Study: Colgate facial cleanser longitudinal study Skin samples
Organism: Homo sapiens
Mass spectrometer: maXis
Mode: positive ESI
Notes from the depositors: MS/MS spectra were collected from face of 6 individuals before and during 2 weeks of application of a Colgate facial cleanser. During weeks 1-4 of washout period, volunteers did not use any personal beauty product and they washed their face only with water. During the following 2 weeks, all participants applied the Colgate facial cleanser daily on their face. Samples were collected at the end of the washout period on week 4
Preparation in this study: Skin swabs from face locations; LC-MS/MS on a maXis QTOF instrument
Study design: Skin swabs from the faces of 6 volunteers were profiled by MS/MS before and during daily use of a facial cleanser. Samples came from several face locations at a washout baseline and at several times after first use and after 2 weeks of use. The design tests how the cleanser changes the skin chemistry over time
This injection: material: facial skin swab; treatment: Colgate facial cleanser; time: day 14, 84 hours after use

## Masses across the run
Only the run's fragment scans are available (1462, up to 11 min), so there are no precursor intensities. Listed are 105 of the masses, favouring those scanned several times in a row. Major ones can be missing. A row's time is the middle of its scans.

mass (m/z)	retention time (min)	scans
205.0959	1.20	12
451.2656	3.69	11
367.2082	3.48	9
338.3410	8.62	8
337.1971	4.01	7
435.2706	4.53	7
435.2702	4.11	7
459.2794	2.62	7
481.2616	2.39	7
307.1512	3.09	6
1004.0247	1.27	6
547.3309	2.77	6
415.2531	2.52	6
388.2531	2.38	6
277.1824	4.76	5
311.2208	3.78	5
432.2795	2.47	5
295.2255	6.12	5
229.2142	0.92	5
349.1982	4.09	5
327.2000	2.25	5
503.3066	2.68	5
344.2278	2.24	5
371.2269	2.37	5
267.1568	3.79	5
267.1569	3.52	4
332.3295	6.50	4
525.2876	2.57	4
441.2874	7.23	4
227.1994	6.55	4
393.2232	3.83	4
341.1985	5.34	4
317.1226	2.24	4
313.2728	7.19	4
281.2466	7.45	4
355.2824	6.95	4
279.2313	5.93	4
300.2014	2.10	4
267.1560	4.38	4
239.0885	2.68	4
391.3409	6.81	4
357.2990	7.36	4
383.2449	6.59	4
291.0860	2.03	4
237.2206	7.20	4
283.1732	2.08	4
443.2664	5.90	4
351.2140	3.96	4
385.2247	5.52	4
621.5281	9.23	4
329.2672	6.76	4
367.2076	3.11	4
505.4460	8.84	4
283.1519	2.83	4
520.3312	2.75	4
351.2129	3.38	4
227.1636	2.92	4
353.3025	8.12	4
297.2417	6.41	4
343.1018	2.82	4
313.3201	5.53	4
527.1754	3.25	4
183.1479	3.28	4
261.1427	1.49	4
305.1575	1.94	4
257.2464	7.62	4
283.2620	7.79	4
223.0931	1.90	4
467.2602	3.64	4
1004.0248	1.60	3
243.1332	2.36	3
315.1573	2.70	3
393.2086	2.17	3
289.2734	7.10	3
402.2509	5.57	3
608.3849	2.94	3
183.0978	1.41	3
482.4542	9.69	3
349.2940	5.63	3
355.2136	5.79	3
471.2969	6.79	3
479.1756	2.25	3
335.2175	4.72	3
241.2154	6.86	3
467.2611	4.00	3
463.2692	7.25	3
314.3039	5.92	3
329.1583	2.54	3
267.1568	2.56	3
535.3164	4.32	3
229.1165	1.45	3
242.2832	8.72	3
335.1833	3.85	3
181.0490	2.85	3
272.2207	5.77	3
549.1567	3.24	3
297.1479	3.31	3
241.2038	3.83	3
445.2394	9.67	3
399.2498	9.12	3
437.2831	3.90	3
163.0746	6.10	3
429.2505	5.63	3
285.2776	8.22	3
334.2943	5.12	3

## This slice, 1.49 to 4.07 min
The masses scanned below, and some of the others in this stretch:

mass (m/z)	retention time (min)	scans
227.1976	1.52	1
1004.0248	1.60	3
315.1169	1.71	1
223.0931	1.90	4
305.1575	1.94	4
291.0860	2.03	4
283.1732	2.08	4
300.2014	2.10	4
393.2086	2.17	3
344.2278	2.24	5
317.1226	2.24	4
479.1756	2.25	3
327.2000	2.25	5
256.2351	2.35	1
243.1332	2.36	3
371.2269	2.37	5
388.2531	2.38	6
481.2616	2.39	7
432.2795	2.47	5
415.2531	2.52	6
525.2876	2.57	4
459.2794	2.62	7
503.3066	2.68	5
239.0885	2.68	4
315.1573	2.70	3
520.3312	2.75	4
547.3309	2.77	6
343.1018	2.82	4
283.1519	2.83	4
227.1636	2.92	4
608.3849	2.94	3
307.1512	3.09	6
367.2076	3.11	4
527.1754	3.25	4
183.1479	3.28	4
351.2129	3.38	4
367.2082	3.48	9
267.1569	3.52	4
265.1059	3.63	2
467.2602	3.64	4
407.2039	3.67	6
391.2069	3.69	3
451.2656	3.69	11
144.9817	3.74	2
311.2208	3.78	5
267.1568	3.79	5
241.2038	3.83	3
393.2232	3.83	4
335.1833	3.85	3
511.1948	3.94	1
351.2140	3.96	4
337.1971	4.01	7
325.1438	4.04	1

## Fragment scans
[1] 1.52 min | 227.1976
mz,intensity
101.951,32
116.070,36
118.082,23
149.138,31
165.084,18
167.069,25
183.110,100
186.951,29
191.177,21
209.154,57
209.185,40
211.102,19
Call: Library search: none. Formula: undetermined. Losses from the precursor: 2 H2O to 191.177.

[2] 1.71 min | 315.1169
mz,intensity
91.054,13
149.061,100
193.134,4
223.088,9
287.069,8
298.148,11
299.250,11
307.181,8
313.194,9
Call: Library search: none. Candidate ion formulas, none certain: C17H19N2O2S+, score 0.16. By mass alone: 91.054 C7H7+.

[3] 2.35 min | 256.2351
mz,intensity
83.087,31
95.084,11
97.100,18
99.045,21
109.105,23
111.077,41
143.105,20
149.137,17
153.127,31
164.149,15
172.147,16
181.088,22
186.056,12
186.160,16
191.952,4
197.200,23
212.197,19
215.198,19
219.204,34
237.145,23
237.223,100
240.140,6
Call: Best ion formula, uncertain: C16H31O2+. What was isolated is the M+1 isotope of that ion.

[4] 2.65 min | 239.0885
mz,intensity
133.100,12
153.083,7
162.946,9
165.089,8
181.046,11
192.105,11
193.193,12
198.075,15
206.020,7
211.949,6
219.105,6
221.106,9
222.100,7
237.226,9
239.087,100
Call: Composition C10H16NaO5+; not identified further. Another ion of the same compound would help confirm this.

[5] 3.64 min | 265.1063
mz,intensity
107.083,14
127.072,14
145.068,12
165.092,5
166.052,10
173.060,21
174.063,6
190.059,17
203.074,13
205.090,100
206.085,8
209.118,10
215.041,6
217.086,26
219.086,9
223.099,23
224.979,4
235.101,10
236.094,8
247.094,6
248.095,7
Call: Composition C14H17O5+; not identified further. This scan alone may not settle the call. Some main peaks are unassigned, so the spectrum may be mixed.

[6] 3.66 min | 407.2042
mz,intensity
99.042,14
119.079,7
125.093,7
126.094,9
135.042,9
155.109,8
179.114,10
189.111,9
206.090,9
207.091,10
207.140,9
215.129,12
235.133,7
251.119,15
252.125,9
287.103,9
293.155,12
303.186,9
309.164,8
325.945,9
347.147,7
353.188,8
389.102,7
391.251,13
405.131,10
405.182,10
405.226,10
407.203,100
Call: Best ion formula, uncertain: C22H31O7+. This scan alone may not settle the call.

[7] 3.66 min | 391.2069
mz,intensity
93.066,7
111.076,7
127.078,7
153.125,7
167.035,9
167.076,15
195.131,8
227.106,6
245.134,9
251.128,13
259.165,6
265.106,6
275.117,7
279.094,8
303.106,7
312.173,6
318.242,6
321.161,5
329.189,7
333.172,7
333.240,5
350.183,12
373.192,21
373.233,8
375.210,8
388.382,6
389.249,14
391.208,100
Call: Best ion formula, uncertain: C20H32NaO6+. This scan alone may not settle the call.

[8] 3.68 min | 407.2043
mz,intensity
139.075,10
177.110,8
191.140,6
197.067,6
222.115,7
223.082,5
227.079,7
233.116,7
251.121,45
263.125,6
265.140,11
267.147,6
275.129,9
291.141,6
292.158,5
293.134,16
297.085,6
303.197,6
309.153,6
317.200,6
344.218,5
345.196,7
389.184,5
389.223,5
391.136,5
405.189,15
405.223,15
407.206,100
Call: Best ion formula, uncertain: C22H31O7+. This scan alone may not settle the call.

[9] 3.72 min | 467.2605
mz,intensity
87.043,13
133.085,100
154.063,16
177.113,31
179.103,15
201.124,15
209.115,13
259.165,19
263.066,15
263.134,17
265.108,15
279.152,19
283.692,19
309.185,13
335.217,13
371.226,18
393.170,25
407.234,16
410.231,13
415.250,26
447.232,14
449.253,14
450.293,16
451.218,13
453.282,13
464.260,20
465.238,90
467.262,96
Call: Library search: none. Formula: undetermined. Losses from the precursor: C5H8O4 to 335.217. By mass alone: 87.043 C4H7O2+.

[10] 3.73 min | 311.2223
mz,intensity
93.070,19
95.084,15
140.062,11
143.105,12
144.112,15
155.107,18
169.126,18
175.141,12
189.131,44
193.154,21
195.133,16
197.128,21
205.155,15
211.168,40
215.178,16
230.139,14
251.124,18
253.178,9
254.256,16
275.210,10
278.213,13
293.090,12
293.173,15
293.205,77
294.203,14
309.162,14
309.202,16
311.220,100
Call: Best ion formula, uncertain: C18H31O4+. This scan alone may not settle the call. Some main peaks are unassigned, so the spectrum may be mixed.

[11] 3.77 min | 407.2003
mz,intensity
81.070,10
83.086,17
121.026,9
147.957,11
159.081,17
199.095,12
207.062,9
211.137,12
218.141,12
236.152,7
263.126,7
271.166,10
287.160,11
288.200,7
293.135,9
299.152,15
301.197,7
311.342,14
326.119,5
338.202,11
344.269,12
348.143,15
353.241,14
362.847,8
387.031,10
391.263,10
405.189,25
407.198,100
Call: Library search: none. Formula: undetermined. By mass alone: 83.086 C6H11+, 81.070 C6H9+.

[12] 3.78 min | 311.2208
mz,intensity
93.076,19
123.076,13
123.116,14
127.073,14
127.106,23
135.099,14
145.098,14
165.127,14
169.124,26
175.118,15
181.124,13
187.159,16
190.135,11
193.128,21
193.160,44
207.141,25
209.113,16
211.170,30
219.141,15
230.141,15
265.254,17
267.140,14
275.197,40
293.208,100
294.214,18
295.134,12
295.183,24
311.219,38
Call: Best ion formula, uncertain: C18H31O4+. Some main peaks are unassigned, so the spectrum may be mixed.

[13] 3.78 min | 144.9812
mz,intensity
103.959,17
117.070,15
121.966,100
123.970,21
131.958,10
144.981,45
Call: Reads as inorganic or metal-containing ion.

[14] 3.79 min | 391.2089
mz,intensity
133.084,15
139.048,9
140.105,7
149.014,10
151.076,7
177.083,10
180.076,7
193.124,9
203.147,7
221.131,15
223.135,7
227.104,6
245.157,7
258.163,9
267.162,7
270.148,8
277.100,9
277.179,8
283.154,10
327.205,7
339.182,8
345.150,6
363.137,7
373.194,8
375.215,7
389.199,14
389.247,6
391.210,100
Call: Best ion formula, uncertain: C20H32NaO6+.

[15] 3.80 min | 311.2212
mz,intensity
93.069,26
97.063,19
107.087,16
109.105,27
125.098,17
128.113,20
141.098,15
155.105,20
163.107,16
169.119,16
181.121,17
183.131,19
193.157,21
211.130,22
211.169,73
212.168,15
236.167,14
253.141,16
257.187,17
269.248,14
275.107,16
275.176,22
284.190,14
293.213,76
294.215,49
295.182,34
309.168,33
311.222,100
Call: C18H31O4+; most likely C18H30O4 as [M+H]+. No structure assigned. Some main peaks are unassigned, so the spectrum may be mixed.

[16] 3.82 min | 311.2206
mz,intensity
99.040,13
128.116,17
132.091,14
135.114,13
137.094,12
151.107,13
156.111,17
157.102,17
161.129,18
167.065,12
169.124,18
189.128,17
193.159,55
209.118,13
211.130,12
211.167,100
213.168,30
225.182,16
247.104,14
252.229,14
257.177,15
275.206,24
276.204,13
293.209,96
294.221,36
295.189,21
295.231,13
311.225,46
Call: Best ion formula, uncertain: C18H31O4+.

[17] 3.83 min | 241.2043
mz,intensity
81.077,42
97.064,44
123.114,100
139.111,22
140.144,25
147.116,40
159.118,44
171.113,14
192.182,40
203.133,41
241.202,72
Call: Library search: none. Formula: undetermined. By mass alone: 140.144 C9H18N+.

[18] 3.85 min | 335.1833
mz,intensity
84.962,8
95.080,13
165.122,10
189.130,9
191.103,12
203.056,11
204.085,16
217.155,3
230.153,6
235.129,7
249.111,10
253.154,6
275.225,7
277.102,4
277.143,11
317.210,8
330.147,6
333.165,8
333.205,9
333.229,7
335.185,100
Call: Best ion formula, uncertain: C17H28NaO5+. This scan alone may not settle the call.

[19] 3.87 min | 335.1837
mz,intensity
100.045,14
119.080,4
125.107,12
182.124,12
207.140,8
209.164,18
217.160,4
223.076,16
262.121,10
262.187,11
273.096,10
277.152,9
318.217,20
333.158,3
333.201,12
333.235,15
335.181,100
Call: Best ion formula, uncertain: C17H28NaO5+. This scan alone may not settle the call.

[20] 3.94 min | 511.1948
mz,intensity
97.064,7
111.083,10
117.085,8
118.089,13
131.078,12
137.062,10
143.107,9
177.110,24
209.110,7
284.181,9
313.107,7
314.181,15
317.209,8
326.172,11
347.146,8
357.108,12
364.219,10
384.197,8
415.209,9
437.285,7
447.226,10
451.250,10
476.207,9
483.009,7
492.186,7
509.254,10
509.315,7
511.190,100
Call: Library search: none. Formula: undetermined. By mass alone: 143.107 C8H15O2+.

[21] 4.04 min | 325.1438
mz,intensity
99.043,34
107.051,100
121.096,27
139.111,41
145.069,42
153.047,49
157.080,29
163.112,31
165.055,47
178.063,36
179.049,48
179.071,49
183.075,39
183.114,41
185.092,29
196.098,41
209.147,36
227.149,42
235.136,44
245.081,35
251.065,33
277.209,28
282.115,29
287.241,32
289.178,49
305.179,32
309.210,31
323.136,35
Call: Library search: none. Formula: undetermined. By mass alone: 163.112 C11H15O+, 121.096 C4H13N2O2+.

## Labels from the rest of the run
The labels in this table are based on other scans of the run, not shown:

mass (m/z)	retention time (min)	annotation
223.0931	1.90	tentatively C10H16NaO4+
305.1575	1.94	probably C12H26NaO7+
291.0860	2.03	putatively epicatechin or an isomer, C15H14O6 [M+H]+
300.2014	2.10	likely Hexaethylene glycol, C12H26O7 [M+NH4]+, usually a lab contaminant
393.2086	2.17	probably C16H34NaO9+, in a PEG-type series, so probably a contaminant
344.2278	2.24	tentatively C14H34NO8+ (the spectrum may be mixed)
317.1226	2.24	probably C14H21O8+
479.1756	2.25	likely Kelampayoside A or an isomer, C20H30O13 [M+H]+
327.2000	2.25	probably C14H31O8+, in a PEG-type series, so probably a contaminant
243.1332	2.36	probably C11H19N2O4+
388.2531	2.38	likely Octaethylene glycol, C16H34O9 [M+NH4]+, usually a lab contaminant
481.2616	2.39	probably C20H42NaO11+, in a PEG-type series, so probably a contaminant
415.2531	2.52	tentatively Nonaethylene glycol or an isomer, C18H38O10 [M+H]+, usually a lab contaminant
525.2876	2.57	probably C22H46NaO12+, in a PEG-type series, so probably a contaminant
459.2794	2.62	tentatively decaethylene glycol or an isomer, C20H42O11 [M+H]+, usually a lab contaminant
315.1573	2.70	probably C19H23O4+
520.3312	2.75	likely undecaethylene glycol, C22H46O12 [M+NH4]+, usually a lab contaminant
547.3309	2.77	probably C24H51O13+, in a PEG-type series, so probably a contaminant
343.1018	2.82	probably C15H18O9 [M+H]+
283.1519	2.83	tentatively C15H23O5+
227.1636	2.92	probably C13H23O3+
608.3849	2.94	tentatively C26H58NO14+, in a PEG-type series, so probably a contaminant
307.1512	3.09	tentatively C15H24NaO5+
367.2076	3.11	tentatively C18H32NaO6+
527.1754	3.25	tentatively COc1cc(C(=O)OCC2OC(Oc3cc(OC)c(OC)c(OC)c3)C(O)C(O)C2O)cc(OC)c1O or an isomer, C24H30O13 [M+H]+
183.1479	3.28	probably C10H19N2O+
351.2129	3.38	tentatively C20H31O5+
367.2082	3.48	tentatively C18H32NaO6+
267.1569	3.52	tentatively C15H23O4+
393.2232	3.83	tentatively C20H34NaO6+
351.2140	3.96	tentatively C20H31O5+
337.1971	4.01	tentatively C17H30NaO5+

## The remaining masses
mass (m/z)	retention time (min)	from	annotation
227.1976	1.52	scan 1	unknown
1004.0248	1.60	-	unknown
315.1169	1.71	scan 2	unknown
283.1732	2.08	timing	probably [M+H]+ of the molecule that gives 300.2014 (likely Hexaethylene glycol), usually a lab contaminant
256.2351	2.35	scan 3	perhaps an isotope peak of C16H31O2+
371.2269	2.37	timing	probably [M+H]+ of the molecule that gives 388.2531 (likely Octaethylene glycol), usually a lab contaminant
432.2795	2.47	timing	probably [M+NH4]+ of the molecule that gives 415.2531 (tentatively Nonaethylene glycol or an isomer), usually a lab contaminant
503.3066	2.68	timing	probably [M+H]+ of the molecule that gives 520.3312 (likely undecaethylene glycol), usually a lab contaminant
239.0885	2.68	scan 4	probably C10H16NaO5+
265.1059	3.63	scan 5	probably C14H17O5+ (the spectrum may be mixed)
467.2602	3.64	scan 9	unknown
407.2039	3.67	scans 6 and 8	tentatively C22H31O7+
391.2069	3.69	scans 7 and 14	tentatively C20H32NaO6+
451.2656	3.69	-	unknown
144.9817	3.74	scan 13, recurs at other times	probably an inorganic or metal-containing ion (perhaps background, or a peak's tail)
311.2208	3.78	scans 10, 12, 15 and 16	probably C18H30O4 [M+H]+ (the spectrum may be mixed)
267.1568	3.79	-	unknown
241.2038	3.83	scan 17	unknown
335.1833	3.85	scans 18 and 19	tentatively C17H28NaO5+
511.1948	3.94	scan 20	unknown
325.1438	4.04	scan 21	unknown

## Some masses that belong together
- At 2.10 min, 2 masses probably come from one molecule, likely Hexaethylene glycol (C12H26O7), usually a lab contaminant: 300.2014 [M+NH4]+ and 283.1732 [M+H]+.
- At 2.38 min, 2 masses probably come from one molecule, likely Octaethylene glycol (C16H34O9), usually a lab contaminant: 388.2531 [M+NH4]+ and 371.2269 [M+H]+.
- At 2.52 min, 2 masses probably come from one molecule, tentatively Nonaethylene glycol or an isomer (C18H38O10), usually a lab contaminant: 415.2531 [M+H]+ and 432.2795 [M+NH4]+.
- At 2.75 min, 2 masses probably come from one molecule, likely undecaethylene glycol (C22H46O12), usually a lab contaminant: 520.3312 [M+NH4]+ and 503.3066 [M+H]+.